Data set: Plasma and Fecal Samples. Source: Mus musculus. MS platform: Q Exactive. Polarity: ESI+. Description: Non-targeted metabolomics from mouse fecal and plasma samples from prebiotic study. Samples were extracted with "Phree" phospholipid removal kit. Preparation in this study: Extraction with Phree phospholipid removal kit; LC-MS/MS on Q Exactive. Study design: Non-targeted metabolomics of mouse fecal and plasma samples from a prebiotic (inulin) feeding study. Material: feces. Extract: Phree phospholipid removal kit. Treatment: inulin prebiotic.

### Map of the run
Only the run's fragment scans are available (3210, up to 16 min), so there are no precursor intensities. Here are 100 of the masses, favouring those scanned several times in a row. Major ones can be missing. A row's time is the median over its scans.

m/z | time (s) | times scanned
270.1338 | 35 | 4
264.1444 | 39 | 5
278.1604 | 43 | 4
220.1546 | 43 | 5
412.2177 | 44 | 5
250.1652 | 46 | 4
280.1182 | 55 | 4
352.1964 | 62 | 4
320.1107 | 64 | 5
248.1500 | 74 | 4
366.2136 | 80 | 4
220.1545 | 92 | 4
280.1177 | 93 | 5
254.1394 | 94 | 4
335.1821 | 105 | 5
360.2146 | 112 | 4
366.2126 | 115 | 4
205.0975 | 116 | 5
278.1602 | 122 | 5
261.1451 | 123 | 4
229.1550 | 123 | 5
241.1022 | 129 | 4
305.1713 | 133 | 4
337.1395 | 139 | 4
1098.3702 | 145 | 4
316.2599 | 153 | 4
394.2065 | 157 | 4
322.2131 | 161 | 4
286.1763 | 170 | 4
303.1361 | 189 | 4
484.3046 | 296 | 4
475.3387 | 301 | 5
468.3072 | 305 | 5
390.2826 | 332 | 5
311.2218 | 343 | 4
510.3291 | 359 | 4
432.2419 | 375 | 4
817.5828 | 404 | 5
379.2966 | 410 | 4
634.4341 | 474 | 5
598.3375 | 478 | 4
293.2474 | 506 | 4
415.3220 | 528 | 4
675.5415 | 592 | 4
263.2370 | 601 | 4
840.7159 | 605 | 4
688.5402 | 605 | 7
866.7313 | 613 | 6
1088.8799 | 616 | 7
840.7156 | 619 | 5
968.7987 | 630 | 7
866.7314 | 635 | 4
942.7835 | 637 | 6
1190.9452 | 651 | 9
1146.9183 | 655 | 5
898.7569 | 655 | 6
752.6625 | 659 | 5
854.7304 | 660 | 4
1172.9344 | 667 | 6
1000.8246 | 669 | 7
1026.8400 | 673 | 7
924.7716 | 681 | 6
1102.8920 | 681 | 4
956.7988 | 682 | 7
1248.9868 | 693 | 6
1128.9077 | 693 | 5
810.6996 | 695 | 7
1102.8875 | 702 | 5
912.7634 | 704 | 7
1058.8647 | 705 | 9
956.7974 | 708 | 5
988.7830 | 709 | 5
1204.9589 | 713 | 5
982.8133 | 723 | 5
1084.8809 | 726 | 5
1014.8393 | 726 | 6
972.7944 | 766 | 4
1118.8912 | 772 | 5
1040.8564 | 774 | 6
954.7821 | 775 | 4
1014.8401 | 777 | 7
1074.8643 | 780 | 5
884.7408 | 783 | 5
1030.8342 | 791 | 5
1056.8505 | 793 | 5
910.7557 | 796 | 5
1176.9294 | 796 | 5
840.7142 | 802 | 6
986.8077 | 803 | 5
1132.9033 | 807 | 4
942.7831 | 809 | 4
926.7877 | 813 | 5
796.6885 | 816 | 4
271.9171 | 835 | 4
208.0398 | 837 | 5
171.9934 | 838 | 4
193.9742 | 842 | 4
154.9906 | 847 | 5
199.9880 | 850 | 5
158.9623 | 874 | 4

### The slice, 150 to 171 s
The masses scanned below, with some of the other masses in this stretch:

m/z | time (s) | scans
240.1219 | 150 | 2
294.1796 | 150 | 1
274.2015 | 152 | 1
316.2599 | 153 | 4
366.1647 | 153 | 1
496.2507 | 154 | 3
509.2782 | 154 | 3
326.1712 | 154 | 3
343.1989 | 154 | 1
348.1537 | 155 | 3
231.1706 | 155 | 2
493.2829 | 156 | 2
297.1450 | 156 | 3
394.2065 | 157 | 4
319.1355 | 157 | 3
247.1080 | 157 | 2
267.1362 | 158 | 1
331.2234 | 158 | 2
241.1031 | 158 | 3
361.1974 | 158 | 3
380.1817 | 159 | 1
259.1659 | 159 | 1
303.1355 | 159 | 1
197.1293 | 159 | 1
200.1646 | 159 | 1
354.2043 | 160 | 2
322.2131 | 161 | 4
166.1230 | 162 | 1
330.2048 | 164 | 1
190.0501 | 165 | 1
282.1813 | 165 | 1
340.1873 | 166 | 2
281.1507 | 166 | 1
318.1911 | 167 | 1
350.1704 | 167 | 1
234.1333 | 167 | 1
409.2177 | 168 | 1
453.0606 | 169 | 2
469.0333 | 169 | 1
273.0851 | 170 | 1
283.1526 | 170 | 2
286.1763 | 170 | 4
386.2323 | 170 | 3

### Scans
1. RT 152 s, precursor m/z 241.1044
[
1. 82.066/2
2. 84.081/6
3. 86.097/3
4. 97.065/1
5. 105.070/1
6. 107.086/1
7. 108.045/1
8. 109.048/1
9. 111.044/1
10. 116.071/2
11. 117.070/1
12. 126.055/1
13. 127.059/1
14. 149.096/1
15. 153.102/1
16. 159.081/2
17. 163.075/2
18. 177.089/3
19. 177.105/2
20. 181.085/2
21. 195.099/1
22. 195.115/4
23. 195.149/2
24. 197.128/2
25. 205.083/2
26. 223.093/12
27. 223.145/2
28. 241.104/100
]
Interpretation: Losses from the precursor: 2 H2O to 205.083, C2H4O2 to 181.085, CH2O2 + H2O to 177.089. By mass alone: 117.070 C9H9+, 108.045 C6H6NO+, 105.070 C8H9+, 97.065 C6H9O+. Formula: undetermined. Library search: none.

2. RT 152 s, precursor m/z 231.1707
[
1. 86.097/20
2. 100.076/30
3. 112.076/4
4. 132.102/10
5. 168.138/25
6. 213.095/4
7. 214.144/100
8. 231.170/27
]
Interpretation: [M+H]+ of C11H22N2O3; a weak lead is 2-(5-aminopentanoylamino)-4-methylpentanoic acid, CC(C)CC(NC(=O)CCCCN)C(=O)O or something close to it. Class: Carboxylic acids and derivatives.
Peaks: 86.097 C5H12N+; 100.076 C5H10NO+; 112.076 C6H10NO+; 132.102 C6H14NO2+; 168.138 C10H18NO+; 214.144 C11H20NO3+; 231.170 precursor

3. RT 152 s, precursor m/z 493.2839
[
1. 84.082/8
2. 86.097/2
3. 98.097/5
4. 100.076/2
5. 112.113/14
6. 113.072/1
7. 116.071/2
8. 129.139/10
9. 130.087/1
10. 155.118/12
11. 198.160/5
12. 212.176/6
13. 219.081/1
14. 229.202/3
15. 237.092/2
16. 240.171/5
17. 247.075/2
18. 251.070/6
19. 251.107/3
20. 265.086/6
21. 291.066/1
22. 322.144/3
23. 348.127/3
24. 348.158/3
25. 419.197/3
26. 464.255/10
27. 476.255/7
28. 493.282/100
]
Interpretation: [M+H]+ of C28H36N4O4; a weak lead is O=C1C2c3cc(ccc3OC2c2ccc(O)cc2)C2CC(O)=NCCCN1CCCCNCCCN2 or something close to it. Class: 2-arylbenzofuran flavonoids.
Peaks: 84.082 C5H10N+; 86.097 C5H12N+; 98.097 C6H12N+; 100.076 C5H10NO+; 112.113 C7H14N+; 113.072 C5H9N2O+; 116.071 C5H10NO2+; 129.139 C7H17N2+; 130.087 C6H12NO2+; 155.118 C8H15N2O+; 198.160 C10H20N3O+; 212.176 C11H22N3O+; 219.081 C16H11O+; 229.202 C11H25N4O+; 237.092 C16H13O2+; 240.171 C12H22N3O2+; 247.075 C17H11O2+; 251.070 C16H11O3+; 251.107 C17H15O2+; 265.086 C17H13O3+; 291.066 C18H11O4+; 322.144 C20H20NO3+; 348.158 C20H20N4O2+•; 419.197 C25H27N2O4+; 464.255 C27H34N3O4+; 476.255 C28H34N3O4+; 493.282 precursor
Chance of each structure for C28H36N4O4 [M+H]+: O=C1C2c3cc(ccc3OC2c2ccc(O)cc2)C2CC(O)=NCCCN1CCCCNCCCN2 42%; O=C1CC2NCCCNCCCCN(CCCN1)C(=O)C1c3c(cccc32)OC1c1ccc(O)cc1 13%; O=C1CC2NCCCNCCCCN(CCCN1)C(=O)C=Cc1ccc(O)c(c1)Oc1ccc2cc1 6%; none of these 39%

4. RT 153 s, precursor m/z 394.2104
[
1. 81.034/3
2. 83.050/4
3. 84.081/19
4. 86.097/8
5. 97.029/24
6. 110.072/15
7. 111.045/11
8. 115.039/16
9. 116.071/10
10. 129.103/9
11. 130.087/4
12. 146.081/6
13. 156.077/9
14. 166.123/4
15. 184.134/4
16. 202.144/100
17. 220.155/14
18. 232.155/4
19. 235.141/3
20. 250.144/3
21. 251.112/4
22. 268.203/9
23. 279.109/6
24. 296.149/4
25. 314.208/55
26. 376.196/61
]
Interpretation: By mass alone: 146.081 C6H12NO3+, 129.103 C6H13N2O+, 116.071 C5H10NO2+, 115.039 C5H7O3+, 111.045 C6H7O2+, 97.029 C5H5O2+, 86.097 C5H12N+, 84.081 C5H10N+. Formula: undetermined. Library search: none.

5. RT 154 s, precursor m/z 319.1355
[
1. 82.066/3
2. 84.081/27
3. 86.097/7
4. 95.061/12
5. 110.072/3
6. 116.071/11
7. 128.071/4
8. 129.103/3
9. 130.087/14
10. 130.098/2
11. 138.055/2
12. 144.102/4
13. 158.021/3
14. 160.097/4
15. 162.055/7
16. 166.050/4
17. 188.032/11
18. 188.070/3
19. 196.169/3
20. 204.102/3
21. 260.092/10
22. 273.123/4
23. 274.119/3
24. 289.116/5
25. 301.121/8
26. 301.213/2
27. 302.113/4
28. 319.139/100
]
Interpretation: By mass alone: 130.098 C5H12N3O+, 116.071 C5H10NO2+, 110.072 C5H8N3+, 95.061 C5H7N2+, 86.097 C5H12N+, 84.081 C5H10N+, 82.066 C5H8N+. Formula: undetermined. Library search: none.

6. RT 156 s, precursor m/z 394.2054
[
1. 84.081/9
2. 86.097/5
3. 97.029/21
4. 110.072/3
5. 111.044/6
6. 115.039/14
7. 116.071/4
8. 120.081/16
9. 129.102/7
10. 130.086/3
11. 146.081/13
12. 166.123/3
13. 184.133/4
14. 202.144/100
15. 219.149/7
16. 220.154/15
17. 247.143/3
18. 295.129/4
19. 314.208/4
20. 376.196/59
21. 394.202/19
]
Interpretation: Losses from the precursor: H2O to 376.196. Formula candidates: C21H32NO4S+, score 0.70. Top candidate: [M+H]+ of C21H31NO4S. Under C21H32NO4S+: assigned ions: 376.196 C21H30NO3S+, 220.154 C10H22NO4+, 202.144 C10H20NO3+, 184.133 C10H18NO2+, 146.081 C6H12NO3+, 120.081 C8H10N+, 116.071 C5H10NO2+, 115.039 C5H7O3+, 111.044 C6H7O2+, 97.029 C5H5O2+, 86.097 C5H12N+, 84.081 C5H10N+. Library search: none.

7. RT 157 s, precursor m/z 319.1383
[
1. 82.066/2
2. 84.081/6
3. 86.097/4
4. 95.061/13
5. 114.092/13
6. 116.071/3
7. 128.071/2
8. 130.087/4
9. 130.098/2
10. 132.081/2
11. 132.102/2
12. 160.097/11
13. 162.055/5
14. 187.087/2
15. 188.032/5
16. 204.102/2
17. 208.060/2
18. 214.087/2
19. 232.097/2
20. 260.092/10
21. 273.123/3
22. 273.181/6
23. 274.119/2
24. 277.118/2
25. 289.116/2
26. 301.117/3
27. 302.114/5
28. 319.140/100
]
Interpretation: Likely metal adduct ion.

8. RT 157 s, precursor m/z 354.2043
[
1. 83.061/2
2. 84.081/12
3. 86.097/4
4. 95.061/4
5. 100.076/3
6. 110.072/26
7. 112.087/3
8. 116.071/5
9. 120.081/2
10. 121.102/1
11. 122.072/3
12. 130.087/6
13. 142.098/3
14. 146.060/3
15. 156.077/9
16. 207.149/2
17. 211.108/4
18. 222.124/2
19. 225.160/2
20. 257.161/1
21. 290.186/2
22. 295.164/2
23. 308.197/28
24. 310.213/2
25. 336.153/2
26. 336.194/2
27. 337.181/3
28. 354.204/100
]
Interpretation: Ion C17H28N3O5+, likely [M+H]+ of C17H27N3O5; structure open.
Peaks: 83.061 C4H7N2+; 84.081 C5H10N+; 86.097 C5H12N+; 95.061 C5H7N2+; 100.076 C5H10NO+; 110.072 C5H8N3+; 112.087 C5H10N3+; 116.071 C5H10NO2+; 120.081 C8H10N+; 121.102 C9H13+; 122.072 C6H8N3+; 130.087 C6H12NO2+; 142.098 C6H12N3O+; 146.060 C9H8NO+; 156.077 C6H10N3O2+; 207.149 C12H19N2O+; 211.108 C10H15N2O3+; 222.124 C11H16N3O2+; 225.160 C12H21N2O2+; 290.186 C16H24N3O2+; 308.197 C16H26N3O3+; 310.213 C16H28N3O3+; 336.194 C17H26N3O4+; 354.204 precursor

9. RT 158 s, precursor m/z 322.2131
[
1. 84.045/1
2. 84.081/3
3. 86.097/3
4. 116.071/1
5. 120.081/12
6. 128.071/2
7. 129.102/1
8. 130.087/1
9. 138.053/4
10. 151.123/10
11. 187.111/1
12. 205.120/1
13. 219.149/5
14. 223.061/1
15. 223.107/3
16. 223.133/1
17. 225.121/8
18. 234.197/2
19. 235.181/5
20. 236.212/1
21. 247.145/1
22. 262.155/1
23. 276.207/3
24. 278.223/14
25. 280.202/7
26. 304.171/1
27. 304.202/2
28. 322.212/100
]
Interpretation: Tentative composition C17H28N3O3+. A better scan would help confirm this.
Peaks: 84.045 C4H6NO+; 84.081 C5H10N+; 86.097 C5H12N+; 116.071 C5H10NO2+; 120.081 C8H10N+; 128.071 C6H10NO2+; 129.102 C6H13N2O+; 130.087 C6H12NO2+; 151.123 C9H15N2+; 187.111 C13H15O+; 219.149 C13H19N2O+; 223.107 C11H15N2O3+; 223.133 C13H19O3+; 234.197 C14H24N3+; 235.181 C14H23N2O+; 236.212 C14H26N3+; 247.145 C14H19N2O2+; 262.155 C14H20N3O2+; 276.207 C16H26N3O+; 278.223 C16H28N3O+; 280.202 C15H26N3O2+; 304.202 C17H26N3O2+; 322.212 precursor
Chance of each structure for C17H27N3O3 [M+H]+: CC(=O)NC(CCCCNCCCCc1cccnc1)C(=O)O (in silico) 12%; none of these 88%

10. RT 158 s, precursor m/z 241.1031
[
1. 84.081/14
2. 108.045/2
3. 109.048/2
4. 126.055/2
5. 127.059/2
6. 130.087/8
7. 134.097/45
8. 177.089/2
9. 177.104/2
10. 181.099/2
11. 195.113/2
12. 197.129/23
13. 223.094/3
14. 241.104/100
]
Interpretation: By mass alone: 84.081 C5H10N+. Formula: undetermined. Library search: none.

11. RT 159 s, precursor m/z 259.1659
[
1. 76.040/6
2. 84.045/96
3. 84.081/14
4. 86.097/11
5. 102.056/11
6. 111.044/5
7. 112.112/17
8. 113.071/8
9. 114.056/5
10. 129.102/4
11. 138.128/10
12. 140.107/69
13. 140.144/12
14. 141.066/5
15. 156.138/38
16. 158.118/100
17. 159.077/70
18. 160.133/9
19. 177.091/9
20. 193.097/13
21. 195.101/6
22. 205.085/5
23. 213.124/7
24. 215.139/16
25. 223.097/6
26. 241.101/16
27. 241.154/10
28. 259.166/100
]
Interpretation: Ion C12H23N2O4+, likely [M+H]+ of C12H22N2O4; structure open. Class: Carboxylic acids and derivatives.
Peaks: 76.040 C2H6NO2+; 84.045 C4H6NO+; 84.081 C5H10N+; 86.097 C5H12N+; 102.056 C4H8NO2+; 111.044 C6H7O2+; 112.112 C7H14N+; 113.071 C5H9N2O+; 114.056 C5H8NO2+; 129.102 C6H13N2O+; 138.128 C9H16N+; 140.107 C8H14NO+; 140.144 C9H18N+; 141.066 C6H9N2O2+; 156.138 C9H18NO+; 158.118 C8H16NO2+; 159.077 C6H11N2O3+; 160.133 C8H18NO2+; 177.091 C11H13O2+; 193.097 C10H13N2O2+; 195.101 C11H15O3+; 213.124 C10H17N2O3+; 215.139 C10H19N2O3+; 241.154 C12H21N2O3+; 259.166 precursor

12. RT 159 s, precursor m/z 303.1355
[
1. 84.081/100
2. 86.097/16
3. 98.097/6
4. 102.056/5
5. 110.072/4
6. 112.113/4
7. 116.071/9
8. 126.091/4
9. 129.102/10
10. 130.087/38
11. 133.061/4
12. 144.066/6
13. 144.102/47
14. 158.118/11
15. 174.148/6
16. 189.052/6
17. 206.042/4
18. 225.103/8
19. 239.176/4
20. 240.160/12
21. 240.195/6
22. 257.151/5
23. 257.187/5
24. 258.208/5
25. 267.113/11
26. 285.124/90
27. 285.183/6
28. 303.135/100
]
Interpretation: Formula candidates: C16H19N2O4+, score 0.67. Top candidate: [M+H]+ of C16H18N2O4. Under C16H19N2O4+: fragment formulas: 285.124 C16H17N2O3+, 267.113 C16H15N2O2+, 225.103 C14H13N2O+, 144.102 C7H14NO2+, 144.066 C6H10NO3+, 133.061 C4H9N2O3+, 130.087 C6H12NO2+, 129.102 C6H13N2O+, 126.091 C7H12NO+, 116.071 C5H10NO2+, 112.113 C7H14N+, 102.056 C4H8NO2+, 98.097 C6H12N+, 86.097 C5H12N+, 84.081 C5H10N+. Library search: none.

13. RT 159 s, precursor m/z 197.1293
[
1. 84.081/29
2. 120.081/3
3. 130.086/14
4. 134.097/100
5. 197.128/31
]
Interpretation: Ion formula C10H17N2O2+; adduct and structure open. Class: Carboxylic acids and derivatives. Possibly formed in the source.
Peaks: 84.081 C5H10N+; 130.086 C6H12NO2+; 134.097 C9H12N+; 197.128 precursor

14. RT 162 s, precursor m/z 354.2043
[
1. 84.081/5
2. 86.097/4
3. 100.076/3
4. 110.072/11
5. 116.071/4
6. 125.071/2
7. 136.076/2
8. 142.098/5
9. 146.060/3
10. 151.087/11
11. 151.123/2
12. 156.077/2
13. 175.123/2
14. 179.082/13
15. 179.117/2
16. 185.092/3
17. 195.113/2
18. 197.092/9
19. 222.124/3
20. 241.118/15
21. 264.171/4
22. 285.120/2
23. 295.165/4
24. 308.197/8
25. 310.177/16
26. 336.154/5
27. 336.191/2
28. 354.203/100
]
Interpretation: Tentative composition C17H28N3O5+.
Peaks: 84.081 C5H10N+; 86.097 C5H12N+; 100.076 C5H10NO+; 110.072 C5H8N3+; 116.071 C5H10NO2+; 125.071 C6H9N2O+; 136.076 C8H10NO+; 142.098 C6H12N3O+; 146.060 C9H8NO+; 151.087 C8H11N2O+; 151.123 C9H15N2+; 156.077 C6H10N3O2+; 175.123 C11H15N2+; 179.082 C9H11N2O2+; 179.117 C10H15N2O+; 185.092 C8H13N2O3+; 195.113 C10H15N2O2+; 197.092 C9H13N2O3+; 222.124 C11H16N3O2+; 241.118 C11H17N2O4+; 264.171 C14H22N3O2+; 295.165 C15H23N2O4+; 308.197 C16H26N3O3+; 310.177 C15H24N3O4+; 336.191 C17H26N3O4+; 354.203 precursor

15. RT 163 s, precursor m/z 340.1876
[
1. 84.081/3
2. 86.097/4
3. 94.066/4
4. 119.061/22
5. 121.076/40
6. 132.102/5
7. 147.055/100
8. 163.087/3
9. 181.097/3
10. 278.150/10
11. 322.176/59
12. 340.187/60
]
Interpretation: Ion C16H26N3O5+, likely [M+H]+ of C16H25N3O5; structure open. Class: Carboxylic acids and derivatives.
Peaks: 86.097 C5H12N+; 119.061 C7H7N2+; 121.076 C7H9N2+; 132.102 C6H14NO2+; 147.055 C8H7N2O+; 278.150 C14H20N3O3+; 322.176 C16H24N3O4+; 340.187 precursor

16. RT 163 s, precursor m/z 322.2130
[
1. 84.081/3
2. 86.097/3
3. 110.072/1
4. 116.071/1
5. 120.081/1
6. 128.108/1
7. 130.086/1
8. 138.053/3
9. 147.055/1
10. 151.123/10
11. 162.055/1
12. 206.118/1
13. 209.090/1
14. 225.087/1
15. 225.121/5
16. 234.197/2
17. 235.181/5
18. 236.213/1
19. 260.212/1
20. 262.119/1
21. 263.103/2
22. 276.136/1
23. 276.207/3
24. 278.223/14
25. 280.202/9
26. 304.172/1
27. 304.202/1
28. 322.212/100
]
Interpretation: Tentative composition C17H28N3O3+. A better scan would help confirm this.
Peaks: 84.081 C5H10N+; 86.097 C5H12N+; 116.071 C5H10NO2+; 120.081 C8H10N+; 128.108 C7H14NO+; 130.086 C6H12NO2+; 147.055 C8H7N2O+; 151.123 C9H15N2+; 162.055 C9H8NO2+; 206.118 C12H16NO2+; 234.197 C14H24N3+; 235.181 C14H23N2O+; 236.213 C14H26N3+; 260.212 C16H26N3+; 276.207 C16H26N3O+; 278.223 C16H28N3O+; 280.202 C15H26N3O2+; 304.202 C17H26N3O2+; 322.212 precursor
Chance of each structure for C17H27N3O3 [M+H]+: CC(=O)NC(CCCCNCCCCc1cccnc1)C(=O)O (in silico) 12%; none of these 88%

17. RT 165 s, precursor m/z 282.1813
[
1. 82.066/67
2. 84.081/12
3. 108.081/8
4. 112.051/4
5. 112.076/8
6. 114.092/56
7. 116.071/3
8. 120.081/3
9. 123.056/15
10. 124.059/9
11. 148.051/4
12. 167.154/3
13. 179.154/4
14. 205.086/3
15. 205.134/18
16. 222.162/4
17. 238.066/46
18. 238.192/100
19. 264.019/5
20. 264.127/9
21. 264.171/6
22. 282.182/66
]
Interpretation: Formula only (level 4): ion C14H24N3O3+; adduct uncertain.
Peaks: 82.066 C5H8N+; 84.081 C5H10N+; 108.081 C7H10N+; 112.076 C6H10NO+; 114.092 C6H12NO+; 123.056 C6H7N2O+; 179.154 C11H19N2+; 205.134 C12H17N2O+; 238.192 C13H24N3O+; 264.171 C14H22N3O2+; 282.182 precursor

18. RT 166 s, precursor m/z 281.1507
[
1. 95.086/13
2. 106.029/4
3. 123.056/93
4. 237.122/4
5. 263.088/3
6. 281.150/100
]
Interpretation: Tentative composition C14H21N2O4+.
Peaks: 95.086 C7H11+; 106.029 C6H4NO+; 123.056 C6H7N2O+; 281.150 precursor

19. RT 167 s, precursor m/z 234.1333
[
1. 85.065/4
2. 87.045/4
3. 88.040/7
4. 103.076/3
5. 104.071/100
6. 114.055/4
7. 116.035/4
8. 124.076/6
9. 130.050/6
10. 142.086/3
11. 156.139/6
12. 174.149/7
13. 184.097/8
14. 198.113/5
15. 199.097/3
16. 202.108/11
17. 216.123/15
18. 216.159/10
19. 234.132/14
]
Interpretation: Tentatively Methyl pantothenate, COC(=O)CCNC(=O)C(O)C(C)(C)CO (C10H19NO5, [M+H]+). Class: Carboxylic acids and derivatives.
Peaks: 85.065 C5H9O+; 88.040 C3H6NO2+; 104.071 C4H10NO2+; 124.076 C7H10NO+; 130.050 C5H8NO3+; 156.139 C9H18NO+; 184.097 C9H14NO3+; 198.113 C10H16NO3+; 202.108 C9H16NO4+; 216.123 C10H18NO4+; 234.132 precursor
Chance of each structure for C10H19NO5 [M+H]+: Methyl pantothenate, COC(=O)CCNC(=O)C(O)C(C)(C)CO 62%; none of these 38%

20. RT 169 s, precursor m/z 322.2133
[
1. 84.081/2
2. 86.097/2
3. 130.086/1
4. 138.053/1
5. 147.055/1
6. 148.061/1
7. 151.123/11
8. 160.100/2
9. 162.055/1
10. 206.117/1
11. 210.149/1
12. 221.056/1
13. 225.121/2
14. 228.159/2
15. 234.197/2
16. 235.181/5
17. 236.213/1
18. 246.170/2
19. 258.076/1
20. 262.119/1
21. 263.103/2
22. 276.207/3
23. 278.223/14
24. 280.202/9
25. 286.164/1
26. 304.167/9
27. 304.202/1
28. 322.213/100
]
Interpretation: Tentative composition C17H28N3O3+. A better scan would help confirm this.
Peaks: 84.081 C5H10N+; 86.097 C5H12N+; 130.086 C6H12NO2+; 147.055 C8H7N2O+; 151.123 C9H15N2+; 160.100 C10H12N2+•; 162.055 C9H8NO2+; 206.117 C12H16NO2+; 210.149 C12H20NO2+; 228.159 C12H22NO3+; 234.197 C14H24N3+; 235.181 C14H23N2O+; 236.213 C14H26N3+; 276.207 C16H26N3O+; 278.223 C16H28N3O+; 280.202 C15H26N3O2+; 304.202 C17H26N3O2+; 322.213 precursor
Chance of each structure for C17H27N3O3 [M+H]+: CC(=O)NC(CCCCNCCCCc1cccnc1)C(=O)O (in silico) 12%; none of these 88%

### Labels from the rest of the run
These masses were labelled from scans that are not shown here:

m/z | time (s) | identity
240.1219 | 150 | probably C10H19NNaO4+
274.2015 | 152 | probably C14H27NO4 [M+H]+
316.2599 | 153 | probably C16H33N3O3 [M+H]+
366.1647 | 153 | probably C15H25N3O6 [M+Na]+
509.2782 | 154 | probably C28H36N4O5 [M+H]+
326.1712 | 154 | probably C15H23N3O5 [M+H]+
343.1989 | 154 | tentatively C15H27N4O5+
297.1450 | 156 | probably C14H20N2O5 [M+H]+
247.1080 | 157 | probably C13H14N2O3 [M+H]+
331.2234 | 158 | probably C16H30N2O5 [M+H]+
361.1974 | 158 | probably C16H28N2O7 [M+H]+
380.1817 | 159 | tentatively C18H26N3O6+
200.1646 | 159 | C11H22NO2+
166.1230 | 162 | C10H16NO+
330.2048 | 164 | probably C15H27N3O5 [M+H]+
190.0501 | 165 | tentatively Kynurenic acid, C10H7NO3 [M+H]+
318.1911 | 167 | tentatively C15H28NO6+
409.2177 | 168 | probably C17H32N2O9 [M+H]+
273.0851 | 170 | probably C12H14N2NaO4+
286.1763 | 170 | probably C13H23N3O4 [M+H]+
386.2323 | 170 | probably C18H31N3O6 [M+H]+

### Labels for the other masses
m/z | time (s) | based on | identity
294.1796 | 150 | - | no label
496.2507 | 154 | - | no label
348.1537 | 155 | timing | probably [M+Na]+ of the molecule that gives 326.1712 (C15H23N3O5)
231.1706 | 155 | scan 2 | tentatively 2-(5-aminopentanoylamino)-4-methylpentanoic acid or an isomer, C11H22N2O3 [M+H]+
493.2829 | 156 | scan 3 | tentatively O=C1C2c3cc(ccc3OC2c2ccc(O)cc2)C2CC(O)=NCCCN1CCCCNCCCN2 or an isomer, C28H36N4O4 [M+H]+
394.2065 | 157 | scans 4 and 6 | no label
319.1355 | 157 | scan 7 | probably a metal adduct ion
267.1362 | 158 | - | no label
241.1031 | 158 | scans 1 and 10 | no label
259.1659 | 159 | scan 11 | probably C12H22N2O4 [M+H]+
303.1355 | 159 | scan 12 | no label
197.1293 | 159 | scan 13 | C10H17N2O2+
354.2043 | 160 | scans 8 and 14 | probably C17H27N3O5 [M+H]+
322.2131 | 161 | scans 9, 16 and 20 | tentatively C17H28N3O3+
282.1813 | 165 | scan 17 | C14H24N3O3+
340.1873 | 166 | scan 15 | probably C16H25N3O5 [M+H]+
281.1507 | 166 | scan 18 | tentatively C14H21N2O4+
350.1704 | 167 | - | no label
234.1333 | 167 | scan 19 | tentatively Methyl pantothenate, C10H19NO5 [M+H]+
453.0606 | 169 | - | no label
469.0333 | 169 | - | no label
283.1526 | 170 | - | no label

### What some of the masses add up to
- At 154 s, 2 masses probably come from one molecule, C15H23N3O5: 326.1712 [M+H]+ and 348.1537 [M+Na]+.